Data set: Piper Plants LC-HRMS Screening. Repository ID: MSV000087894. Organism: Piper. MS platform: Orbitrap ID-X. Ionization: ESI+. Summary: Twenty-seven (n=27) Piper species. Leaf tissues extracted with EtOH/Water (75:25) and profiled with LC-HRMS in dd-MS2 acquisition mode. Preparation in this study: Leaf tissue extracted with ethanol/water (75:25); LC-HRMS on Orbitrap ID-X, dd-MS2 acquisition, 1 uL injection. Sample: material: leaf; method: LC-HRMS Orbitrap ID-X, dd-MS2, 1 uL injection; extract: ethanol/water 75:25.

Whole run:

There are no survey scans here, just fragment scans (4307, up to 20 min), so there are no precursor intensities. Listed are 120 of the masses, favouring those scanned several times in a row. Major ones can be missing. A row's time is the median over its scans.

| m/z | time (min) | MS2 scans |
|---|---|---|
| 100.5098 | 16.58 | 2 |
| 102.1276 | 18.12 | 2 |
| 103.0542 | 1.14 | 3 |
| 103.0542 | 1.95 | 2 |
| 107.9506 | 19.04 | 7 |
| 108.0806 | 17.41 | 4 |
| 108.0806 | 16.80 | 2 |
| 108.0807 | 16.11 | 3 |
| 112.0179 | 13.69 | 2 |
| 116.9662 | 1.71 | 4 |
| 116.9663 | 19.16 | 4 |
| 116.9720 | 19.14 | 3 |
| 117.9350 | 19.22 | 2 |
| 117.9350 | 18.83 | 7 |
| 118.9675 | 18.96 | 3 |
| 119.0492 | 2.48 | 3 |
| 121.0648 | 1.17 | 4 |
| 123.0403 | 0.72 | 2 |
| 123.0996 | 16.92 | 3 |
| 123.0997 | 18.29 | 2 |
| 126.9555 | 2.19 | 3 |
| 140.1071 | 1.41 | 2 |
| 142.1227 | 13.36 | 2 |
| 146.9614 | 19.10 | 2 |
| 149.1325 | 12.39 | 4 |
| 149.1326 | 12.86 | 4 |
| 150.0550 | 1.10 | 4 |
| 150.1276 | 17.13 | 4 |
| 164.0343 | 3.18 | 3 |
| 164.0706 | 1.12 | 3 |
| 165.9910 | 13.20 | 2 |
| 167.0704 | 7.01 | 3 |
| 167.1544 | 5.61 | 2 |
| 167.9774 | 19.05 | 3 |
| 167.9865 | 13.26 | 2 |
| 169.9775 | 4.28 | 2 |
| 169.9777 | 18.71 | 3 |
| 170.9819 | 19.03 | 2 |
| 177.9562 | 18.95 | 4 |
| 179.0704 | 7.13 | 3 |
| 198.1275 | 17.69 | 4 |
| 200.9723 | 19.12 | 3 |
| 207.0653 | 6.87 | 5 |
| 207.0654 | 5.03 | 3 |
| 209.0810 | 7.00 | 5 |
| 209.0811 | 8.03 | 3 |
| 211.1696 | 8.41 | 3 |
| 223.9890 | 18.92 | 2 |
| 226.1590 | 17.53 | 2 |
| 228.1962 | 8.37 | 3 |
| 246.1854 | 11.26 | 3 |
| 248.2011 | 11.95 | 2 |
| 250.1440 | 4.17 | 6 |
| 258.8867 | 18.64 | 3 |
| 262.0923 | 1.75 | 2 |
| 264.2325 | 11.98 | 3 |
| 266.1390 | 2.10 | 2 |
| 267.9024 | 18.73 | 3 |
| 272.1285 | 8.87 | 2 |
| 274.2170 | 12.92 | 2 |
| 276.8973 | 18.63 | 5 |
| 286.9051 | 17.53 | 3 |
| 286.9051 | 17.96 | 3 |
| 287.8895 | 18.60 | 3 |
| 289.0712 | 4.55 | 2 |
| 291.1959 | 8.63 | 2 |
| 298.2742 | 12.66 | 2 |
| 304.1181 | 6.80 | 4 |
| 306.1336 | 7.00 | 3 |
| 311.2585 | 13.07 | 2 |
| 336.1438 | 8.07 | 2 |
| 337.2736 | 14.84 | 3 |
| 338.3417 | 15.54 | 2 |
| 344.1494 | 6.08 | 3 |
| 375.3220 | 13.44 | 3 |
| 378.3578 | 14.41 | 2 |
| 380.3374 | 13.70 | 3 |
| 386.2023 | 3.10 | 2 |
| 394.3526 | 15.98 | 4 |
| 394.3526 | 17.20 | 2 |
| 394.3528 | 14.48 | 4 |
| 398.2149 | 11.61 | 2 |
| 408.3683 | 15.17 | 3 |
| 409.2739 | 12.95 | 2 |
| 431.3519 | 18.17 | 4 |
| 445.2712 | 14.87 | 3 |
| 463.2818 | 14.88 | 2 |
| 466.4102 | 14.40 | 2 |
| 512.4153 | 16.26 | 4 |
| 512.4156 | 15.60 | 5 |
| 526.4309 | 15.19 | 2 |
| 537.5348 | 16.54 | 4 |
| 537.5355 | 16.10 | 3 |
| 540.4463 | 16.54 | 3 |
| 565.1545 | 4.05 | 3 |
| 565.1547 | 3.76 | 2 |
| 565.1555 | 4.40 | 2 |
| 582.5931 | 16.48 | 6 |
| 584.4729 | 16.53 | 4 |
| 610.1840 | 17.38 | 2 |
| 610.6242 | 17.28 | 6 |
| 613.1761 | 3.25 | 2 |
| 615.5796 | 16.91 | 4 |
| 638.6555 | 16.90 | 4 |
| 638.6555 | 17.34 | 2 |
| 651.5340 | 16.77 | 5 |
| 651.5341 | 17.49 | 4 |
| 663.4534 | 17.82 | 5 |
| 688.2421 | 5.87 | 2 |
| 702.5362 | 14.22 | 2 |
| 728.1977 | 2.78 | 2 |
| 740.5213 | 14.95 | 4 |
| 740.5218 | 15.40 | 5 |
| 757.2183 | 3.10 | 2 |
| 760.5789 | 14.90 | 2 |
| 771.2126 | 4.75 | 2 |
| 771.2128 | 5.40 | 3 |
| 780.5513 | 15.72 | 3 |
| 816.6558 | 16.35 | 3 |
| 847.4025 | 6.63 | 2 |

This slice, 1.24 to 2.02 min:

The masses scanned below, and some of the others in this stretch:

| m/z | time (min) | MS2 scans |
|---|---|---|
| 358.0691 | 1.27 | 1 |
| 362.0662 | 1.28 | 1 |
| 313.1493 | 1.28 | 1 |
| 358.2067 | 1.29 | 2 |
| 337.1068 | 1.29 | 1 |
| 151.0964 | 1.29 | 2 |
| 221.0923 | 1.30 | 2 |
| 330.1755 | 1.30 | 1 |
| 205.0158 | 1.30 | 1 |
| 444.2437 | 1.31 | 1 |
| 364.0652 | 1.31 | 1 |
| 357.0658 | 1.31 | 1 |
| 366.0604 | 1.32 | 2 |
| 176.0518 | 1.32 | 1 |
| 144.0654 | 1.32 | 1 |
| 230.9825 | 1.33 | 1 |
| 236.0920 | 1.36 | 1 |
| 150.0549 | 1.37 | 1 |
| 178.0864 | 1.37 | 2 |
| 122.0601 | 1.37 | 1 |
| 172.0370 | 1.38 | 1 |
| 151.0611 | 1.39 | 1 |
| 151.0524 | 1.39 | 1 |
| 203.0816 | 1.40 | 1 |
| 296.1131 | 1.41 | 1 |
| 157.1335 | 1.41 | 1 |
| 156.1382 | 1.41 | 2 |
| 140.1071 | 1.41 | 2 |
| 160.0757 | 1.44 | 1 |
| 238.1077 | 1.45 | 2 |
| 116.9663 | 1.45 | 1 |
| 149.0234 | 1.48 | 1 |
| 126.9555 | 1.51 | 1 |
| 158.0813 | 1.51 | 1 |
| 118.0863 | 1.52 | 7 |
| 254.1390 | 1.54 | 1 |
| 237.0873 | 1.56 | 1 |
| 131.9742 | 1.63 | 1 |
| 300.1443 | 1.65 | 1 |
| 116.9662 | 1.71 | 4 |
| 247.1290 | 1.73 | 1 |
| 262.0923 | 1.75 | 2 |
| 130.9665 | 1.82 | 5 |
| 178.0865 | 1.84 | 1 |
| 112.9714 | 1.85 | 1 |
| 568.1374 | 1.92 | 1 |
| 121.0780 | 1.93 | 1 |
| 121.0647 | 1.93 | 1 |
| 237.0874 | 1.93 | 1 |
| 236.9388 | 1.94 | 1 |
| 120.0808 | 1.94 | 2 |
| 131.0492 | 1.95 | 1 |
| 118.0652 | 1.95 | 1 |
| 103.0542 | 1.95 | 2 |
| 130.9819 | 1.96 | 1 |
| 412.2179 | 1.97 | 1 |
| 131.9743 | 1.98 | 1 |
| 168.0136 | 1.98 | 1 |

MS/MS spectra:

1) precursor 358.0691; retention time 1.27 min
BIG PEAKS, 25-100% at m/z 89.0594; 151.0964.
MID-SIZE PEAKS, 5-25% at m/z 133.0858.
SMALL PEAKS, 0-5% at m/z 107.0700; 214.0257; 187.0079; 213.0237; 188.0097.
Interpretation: Formula candidates: C14H17NO8P+, score 0.76; C13H16N3O7S+, score 0.12; C15H17ClNO7+, score 0.10. Assuming C14H17NO8P+: assigned ions: 133.0858 C6H13O3+, 107.0700 C4H11O3+, 89.0594 C4H9O2+. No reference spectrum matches.

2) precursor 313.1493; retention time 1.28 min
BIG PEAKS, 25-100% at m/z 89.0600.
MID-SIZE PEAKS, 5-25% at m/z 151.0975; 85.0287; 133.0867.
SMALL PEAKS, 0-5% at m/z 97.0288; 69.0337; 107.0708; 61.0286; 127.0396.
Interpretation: Likely formula C12H24O9 ([M+H]+, ion C12H25O9+). Class: Organooxygen compounds.
Ranked candidates for C12H24O9 [M+H]+:
OCCOCCOCCOC1OC(CO)C(O)C(O)C1O (in silico) (0.18)
none of these (0.82)
Assigned peaks:
85.0287 C4H5O2+
89.0600 C4H9O2+

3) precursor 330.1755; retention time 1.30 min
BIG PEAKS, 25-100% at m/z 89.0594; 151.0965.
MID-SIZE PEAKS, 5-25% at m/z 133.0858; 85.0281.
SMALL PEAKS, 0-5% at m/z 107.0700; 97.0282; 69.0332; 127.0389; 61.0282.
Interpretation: Elutes with scan 2, and the two masses fit one molecule, C12H24O9, as [M+H]+ there and [M+NH4]+ here. The ion is then C12H28NO9+.
Ranked candidates for C12H24O9 [M+NH4]+:
OCCOCCOCCOC1OC(CO)C(O)C(O)C1O (in silico) (0.17)
none of these (0.83)
Assigned peaks:
85.0281 C4H5O2+
89.0594 C4H9O2+
133.0858 C6H13O3+ (C6H15NO6 lost)
151.0965 C6H15O4+ (C6H13NO5 lost)

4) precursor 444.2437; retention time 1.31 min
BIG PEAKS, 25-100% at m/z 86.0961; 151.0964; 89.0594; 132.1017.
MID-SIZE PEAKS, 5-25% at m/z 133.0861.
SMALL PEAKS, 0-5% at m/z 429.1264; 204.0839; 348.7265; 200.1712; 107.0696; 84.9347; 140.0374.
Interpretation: Formula candidates: C18H38NO11+, score 0.88. Assuming C18H38NO11+: fragments: 151.0964 C6H15O4+, 133.0861 C6H13O3+, 89.0594 C4H9O2+. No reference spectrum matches.

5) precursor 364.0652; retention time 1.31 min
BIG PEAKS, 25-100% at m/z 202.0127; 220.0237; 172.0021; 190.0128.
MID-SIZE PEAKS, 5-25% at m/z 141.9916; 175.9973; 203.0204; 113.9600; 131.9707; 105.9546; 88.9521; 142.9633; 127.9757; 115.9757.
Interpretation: Precursor loses C6H10O5 to 202.0127. Formula: undetermined. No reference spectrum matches.

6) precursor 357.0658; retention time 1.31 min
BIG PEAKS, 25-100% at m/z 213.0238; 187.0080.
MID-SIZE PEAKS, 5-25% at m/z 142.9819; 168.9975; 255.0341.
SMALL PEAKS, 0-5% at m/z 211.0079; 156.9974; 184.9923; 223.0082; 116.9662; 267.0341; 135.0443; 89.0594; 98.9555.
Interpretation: Formula candidates: C11H17O13+, score 0.89. Assuming C11H17O13+: peaks explained: 255.0341 C7H11O10+, 213.0238 C5H9O9+, 211.0079 C5H7O9+. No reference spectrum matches.

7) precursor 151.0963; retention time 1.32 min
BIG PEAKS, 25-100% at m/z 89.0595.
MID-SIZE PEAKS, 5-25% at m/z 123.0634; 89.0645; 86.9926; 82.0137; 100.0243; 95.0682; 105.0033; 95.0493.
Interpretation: Likely formula C6H14O4 ([M+H]+, ion C6H15O4+).
Ranked candidates for C6H14O4 [M+H]+:
Triethylene glycol, OCCOCCOCCO (0.46)
none of these (0.54)
Assigned peaks:
89.0595 C4H9O2+ (C2H6O2 lost)

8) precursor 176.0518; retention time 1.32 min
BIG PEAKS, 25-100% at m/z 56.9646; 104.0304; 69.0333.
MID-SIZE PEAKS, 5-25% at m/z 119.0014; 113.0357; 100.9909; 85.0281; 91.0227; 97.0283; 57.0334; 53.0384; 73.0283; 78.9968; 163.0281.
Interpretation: Formula: undetermined. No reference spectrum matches.

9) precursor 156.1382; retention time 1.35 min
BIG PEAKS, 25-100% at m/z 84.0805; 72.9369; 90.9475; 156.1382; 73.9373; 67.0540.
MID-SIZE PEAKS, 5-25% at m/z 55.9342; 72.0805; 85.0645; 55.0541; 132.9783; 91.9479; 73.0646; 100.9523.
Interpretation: Likely formula C9H17NO ([M+H]+, ion C9H18NO+).

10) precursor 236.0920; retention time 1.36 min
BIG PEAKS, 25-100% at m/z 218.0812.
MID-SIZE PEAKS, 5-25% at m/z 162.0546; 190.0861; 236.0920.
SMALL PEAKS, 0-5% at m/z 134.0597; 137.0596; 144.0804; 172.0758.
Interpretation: Likely formula C12H13NO4 ([M+H]+, ion C12H14NO4+).
Assigned peaks:
162.0546 C9H8NO2+ (C3H6O2 lost)
190.0861 C11H12NO2+ (CH2O2 lost)
218.0812 C12H12NO3+ (H2O lost)
236.0920 C12H14NO4+ (precursor)

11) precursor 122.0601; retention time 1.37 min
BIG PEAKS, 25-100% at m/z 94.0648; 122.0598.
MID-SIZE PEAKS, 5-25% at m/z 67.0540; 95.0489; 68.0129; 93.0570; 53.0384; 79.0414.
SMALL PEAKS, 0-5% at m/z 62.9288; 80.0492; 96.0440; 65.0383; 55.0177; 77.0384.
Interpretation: The ion is C7H8NO+.
Assigned peaks:
53.0384 C4H5+ (C3H3NO lost)
67.0540 C5H7+ (C2HNO lost)
68.0129 C3H2NO+ (C4H6 lost)
80.0492 C5H6N+ (C2H2O lost)
94.0648 C6H8N+ (CO lost)
95.0489 C6H7O+ (HCN lost)
122.0598 C7H8NO+ (precursor)

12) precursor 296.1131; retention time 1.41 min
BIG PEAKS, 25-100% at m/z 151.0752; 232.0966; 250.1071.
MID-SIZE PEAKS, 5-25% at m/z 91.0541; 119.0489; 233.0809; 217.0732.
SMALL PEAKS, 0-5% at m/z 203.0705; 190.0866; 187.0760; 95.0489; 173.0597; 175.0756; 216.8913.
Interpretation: Likely formula C14H17NO6 ([M+H]+, ion C14H18NO6+).
Assigned peaks:
91.0541 C7H7+
119.0489 C8H7O+ (C6H11NO5 lost)
151.0752 C9H11O2+ (C5H7NO4 lost)
232.0966 C13H14NO3+ (CH2O2 + H2O lost)
233.0809 C13H13O4+ (CH5NO2 lost)
250.1071 C13H16NO4+ (CH2O2 lost)

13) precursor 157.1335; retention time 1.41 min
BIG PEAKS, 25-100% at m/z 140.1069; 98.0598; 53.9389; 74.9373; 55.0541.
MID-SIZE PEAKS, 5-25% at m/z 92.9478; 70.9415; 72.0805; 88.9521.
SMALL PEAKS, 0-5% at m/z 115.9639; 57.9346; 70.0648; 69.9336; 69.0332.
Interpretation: Likely formula C8H16N2O ([M+H]+, ion C8H17N2O+). Class: Pyrrolidines.
Ranked candidates for C8H16N2O [M+H]+:
4-amino-1-pyrrolidin-1-ylbutan-1-one, NCCCC(=O)N1CCCC1 (0.28)
none of these (0.72)
Assigned peaks:
55.0541 C4H7+ (C4H10N2O lost)
72.0805 C4H10N+ (C4H7NO lost)
98.0598 C5H8NO+ (C3H9N lost)
140.1069 C8H14NO+ (NH3 lost)

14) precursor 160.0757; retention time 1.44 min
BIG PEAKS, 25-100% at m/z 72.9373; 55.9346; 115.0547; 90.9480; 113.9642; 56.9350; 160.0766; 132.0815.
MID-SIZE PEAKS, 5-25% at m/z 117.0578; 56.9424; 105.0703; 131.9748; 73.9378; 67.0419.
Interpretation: Likely inorganic or metal-containing ion.

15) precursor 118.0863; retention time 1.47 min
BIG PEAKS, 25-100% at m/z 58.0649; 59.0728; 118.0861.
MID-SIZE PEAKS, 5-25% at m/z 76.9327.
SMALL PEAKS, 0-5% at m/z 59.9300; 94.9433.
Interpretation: The ion is C5H12NO2+. Class: Carboxylic acids and derivatives.
Assigned peaks:
58.0649 C3H8N+ (C2H4O2 lost)
118.0861 C5H12NO2+ (precursor)

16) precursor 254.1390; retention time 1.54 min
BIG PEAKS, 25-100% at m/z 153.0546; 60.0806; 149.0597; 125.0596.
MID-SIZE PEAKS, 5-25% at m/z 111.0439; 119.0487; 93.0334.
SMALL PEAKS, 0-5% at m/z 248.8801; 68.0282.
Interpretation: The ion is C13H20NO4+.
Assigned peaks:
60.0806 C3H10N+ (C10H10O4 lost)
93.0334 C6H5O+ (C7H15NO3 lost)
111.0439 C6H7O2+ (C7H13NO2 lost)
119.0487 C8H7O+ (C5H13NO3 lost)
125.0596 C7H9O2+ (C6H11NO2 lost)
149.0597 C9H9O2+ (C4H11NO2 lost)
153.0546 C8H9O3+ (C5H11NO lost)

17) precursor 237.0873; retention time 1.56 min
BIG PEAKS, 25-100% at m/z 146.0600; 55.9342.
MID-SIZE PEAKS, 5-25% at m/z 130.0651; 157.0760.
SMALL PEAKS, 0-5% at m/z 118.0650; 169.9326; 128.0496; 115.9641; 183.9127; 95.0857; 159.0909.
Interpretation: Likely formula C11H12N2O4 ([M+H]+, ion C11H13N2O4+).
Ranked candidates for C11H12N2O4 [M+H]+:
O=C(O)C1CC2(OO)c3ccccc3NC2N1 (0.20)
NC(CC12OOC1Nc1ccccc12)C(=O)O (0.11)
Formylkynurenine, NC(CC(=O)c1ccccc1NC=O)C(=O)O (0.08)
O=C(O)C1CC2c3ccccc3N(O)C2(O)N1 (0.07)
2-amino-3-[(3S)-3-hydroperoxyindol-3-yl]propanoic acid, NC(CC1(OO)C=Nc2ccccc21)C(=O)O (0.06)
none of these (0.48)
Assigned peaks:
118.0650 C8H8N+ (C3H5NO4 lost)
128.0496 C9H6N+ (C2H7NO4 lost)
130.0651 C9H8N+ (C2H5NO4 lost)
146.0600 C9H8NO+ (C2H5NO3 lost)
157.0760 C10H9N2+ (CH4O4 lost)

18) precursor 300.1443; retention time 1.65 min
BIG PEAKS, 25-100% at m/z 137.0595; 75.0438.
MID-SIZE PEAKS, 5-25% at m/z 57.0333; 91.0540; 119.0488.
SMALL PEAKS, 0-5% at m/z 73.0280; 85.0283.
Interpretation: The ion is C14H22NO6+.
Assigned peaks:
57.0333 C3H5O+
75.0438 C3H7O2+
91.0540 C7H7+
119.0488 C8H7O+ (C6H15NO5 lost)
137.0595 C8H9O2+ (C6H13NO4 lost)

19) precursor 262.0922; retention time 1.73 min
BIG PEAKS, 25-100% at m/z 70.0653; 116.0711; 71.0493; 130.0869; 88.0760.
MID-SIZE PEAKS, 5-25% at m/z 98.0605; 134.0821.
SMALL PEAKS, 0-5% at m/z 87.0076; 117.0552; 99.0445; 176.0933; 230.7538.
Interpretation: Likely formula C10H15NO7 ([M+H]+, ion C10H16NO7+). Class: Carboxylic acids and derivatives.
Assigned peaks:
70.0653 C4H8N+ (C6H8O7 lost)
71.0493 C4H7O+ (C6H9NO6 lost)
88.0760 C4H10NO+ (C6H6O6 lost)
98.0605 C5H8NO+ (C5H8O6 lost)
116.0711 C5H10NO2+ (C5H6O5 lost)
130.0869 C6H12NO2+ (C4H4O5 lost)

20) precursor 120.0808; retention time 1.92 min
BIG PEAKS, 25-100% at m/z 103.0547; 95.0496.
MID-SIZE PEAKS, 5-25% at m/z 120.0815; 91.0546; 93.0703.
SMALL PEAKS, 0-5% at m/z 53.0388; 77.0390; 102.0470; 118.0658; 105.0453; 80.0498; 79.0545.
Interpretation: The ion is C8H10N+.
Assigned peaks:
91.0546 C7H7+ (CH3N lost)
93.0703 C7H9+ (HCN lost)
103.0547 C8H7+ (NH3 lost)
120.0815 C8H10N+ (precursor)

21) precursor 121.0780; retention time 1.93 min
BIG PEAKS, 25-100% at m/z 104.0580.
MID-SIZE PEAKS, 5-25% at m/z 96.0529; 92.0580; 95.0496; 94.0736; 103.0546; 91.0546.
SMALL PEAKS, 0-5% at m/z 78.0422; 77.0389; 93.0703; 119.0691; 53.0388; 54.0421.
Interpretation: By mass alone: 91.0546 C7H7+. Formula: undetermined. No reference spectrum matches.

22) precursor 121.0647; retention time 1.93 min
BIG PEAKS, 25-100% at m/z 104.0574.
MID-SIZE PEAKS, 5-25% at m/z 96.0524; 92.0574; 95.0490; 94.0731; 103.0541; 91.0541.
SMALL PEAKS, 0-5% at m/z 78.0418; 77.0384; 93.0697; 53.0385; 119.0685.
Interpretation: The ion is C8H9O+. Much of the strong signal is not assigned to this ion.

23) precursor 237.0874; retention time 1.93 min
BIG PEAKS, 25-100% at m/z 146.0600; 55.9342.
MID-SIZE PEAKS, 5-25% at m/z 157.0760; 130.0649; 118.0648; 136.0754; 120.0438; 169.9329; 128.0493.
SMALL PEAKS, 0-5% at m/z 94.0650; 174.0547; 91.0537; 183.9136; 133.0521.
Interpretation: Likely formula C11H12N2O4 ([M+H]+, ion C11H13N2O4+).
Ranked candidates for C11H12N2O4 [M+H]+:
O=C(O)C1CC2(OO)c3ccccc3NC2N1 (0.21)
NC(CC12OOC1Nc1ccccc12)C(=O)O (0.11)
Formylkynurenine, NC(CC(=O)c1ccccc1NC=O)C(=O)O (0.08)
O=C(O)C1CC2c3ccccc3N(O)C2(O)N1 (0.07)
2-amino-3-[(3S)-3-hydroperoxyindol-3-yl]propanoic acid, NC(CC1(OO)C=Nc2ccccc21)C(=O)O (0.06)
none of these (0.47)
Assigned peaks:
94.0650 C6H8N+ (C5H5NO4 lost)
118.0648 C8H8N+ (C3H5NO4 lost)
120.0438 C7H6NO+ (C4H7NO3 lost)
128.0493 C9H6N+ (C2H7NO4 lost)
130.0649 C9H8N+ (C2H5NO4 lost)
136.0754 C8H10NO+ (C3H3NO3 lost)
146.0600 C9H8NO+ (C2H5NO3 lost)
157.0760 C10H9N2+ (CH4O4 lost)

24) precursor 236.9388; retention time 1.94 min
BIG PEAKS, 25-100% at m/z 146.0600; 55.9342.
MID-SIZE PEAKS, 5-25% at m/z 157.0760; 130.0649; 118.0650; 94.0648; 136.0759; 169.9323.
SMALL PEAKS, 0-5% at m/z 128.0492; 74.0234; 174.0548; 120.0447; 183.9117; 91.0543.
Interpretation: Likely inorganic or metal-containing ion. This scan alone may not settle the call.

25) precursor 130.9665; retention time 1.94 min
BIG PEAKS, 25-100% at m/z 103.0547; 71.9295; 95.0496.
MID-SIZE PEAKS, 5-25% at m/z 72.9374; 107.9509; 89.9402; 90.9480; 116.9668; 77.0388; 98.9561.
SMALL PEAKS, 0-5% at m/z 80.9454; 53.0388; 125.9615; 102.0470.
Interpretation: Likely inorganic or metal-containing ion. This scan alone may not settle the call.

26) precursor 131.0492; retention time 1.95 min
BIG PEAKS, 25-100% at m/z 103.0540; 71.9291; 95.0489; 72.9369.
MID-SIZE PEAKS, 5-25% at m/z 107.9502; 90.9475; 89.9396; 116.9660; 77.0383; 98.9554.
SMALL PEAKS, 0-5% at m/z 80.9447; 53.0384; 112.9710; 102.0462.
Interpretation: The ion is C9H7O+. Much of the strong signal is not assigned to this ion.

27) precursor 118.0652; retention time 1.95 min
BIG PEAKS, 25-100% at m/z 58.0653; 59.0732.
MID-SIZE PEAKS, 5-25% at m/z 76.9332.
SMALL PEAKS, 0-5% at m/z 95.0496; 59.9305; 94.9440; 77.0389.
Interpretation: The ion is C8H8N+.

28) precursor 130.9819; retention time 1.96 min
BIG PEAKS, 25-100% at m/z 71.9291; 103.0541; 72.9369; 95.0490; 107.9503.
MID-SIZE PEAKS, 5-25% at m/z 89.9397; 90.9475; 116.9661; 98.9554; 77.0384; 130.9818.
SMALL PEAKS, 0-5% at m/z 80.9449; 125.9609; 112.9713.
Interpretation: Likely inorganic or metal-containing ion.

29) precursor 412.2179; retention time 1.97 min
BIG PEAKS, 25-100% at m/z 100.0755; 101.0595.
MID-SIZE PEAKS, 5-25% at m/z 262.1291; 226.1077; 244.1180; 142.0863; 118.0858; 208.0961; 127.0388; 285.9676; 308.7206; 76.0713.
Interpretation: Formula candidates: C17H34NO10+, score 0.74. Assuming C17H34NO10+: peaks explained: 262.1291 C11H20NO6+, 226.1077 C11H16NO4+, 208.0961 C11H14NO3+, 127.0388 C6H7O3+, 101.0595 C5H9O2+. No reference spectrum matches.

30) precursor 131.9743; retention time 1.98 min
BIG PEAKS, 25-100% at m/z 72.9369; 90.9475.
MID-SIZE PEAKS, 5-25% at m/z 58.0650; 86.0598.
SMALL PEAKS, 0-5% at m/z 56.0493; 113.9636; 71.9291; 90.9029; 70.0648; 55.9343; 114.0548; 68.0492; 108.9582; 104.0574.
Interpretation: Likely inorganic or metal-containing ion.

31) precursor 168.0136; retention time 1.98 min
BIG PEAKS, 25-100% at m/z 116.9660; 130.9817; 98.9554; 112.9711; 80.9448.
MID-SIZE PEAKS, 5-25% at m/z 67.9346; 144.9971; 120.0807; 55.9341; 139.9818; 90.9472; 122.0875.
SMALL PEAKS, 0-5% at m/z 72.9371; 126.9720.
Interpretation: Likely inorganic or metal-containing ion.

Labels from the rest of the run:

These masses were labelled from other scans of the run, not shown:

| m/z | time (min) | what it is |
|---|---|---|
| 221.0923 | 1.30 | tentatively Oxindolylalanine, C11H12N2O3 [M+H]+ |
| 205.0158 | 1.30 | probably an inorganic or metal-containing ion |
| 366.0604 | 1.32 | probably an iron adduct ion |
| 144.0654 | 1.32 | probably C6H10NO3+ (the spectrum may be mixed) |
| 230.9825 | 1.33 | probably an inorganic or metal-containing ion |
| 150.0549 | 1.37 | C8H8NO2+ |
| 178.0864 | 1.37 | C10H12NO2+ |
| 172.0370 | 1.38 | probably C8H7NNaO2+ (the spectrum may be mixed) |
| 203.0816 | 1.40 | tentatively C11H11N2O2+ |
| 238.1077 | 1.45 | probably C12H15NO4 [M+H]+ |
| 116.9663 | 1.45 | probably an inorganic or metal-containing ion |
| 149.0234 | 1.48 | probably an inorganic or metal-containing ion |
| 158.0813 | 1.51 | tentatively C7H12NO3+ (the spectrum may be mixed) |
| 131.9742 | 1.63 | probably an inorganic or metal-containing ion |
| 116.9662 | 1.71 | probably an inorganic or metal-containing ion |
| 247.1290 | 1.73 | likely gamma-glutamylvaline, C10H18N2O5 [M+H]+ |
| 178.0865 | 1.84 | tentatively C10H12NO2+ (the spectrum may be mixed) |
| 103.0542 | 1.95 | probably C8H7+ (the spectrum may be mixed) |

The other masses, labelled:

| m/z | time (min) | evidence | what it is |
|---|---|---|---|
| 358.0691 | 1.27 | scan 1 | unlabelled |
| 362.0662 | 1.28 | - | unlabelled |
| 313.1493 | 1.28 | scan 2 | probably C12H24O9 [M+H]+ |
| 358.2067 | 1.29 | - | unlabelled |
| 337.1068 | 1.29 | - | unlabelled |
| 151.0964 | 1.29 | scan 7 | probably C6H14O4 [M+H]+ |
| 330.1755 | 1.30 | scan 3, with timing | probably [M+NH4]+ of the molecule that gives 313.1493 (C12H24O9) |
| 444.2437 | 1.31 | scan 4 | unlabelled |
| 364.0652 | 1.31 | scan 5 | unlabelled |
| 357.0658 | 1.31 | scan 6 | unlabelled |
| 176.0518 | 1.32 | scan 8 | unlabelled |
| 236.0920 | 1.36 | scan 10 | probably C12H13NO4 [M+H]+ |
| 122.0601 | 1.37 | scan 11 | C7H8NO+ |
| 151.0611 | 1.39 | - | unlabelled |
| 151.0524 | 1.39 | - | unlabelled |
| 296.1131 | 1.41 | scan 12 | probably C14H17NO6 [M+H]+ |
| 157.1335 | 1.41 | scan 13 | probably C8H16N2O [M+H]+ |
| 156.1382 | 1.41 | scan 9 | probably C9H17NO [M+H]+ |
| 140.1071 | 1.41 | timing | probably [M+H-NH3]+ of the molecule that gives 157.1335 (C8H16N2O) |
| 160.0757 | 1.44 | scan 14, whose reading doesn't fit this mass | unlabelled |
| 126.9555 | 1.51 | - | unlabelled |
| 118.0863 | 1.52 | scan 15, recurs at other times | C5H12NO2+ (perhaps background, or a peak's tail) |
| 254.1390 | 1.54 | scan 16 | C13H20NO4+ |
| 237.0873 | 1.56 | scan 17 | probably C11H12N2O4 [M+H]+ |
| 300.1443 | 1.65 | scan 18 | C14H22NO6+ |
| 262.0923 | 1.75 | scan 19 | probably C10H15NO7 [M+H]+ |
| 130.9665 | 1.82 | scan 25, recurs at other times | probably an inorganic or metal-containing ion (perhaps background, or a peak's tail) |
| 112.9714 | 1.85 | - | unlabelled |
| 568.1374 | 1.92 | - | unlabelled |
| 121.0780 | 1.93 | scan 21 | unlabelled |
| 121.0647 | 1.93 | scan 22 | probably C8H9O+ (the spectrum may be mixed) |
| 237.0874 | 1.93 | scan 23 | probably C11H12N2O4 [M+H]+ |
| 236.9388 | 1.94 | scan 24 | probably an inorganic or metal-containing ion |
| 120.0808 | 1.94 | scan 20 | C8H10N+ |
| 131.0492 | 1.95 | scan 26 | probably C9H7O+ (the spectrum may be mixed) |
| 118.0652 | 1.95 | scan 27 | probably C8H8N+ |
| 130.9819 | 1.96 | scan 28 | probably an inorganic or metal-containing ion |
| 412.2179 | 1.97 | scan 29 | unlabelled |
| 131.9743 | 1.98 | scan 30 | probably an inorganic or metal-containing ion |
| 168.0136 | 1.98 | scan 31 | probably an inorganic or metal-containing ion |

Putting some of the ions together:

- At 1.28 min, 2 masses probably come from one molecule, C12H24O9: 313.1493 [M+H]+ and 330.1755 [M+NH4]+.
- At 1.41 min, 2 masses probably come from one molecule, C8H16N2O: 157.1335 [M+H]+ and 140.1071 [M+H-NH3]+.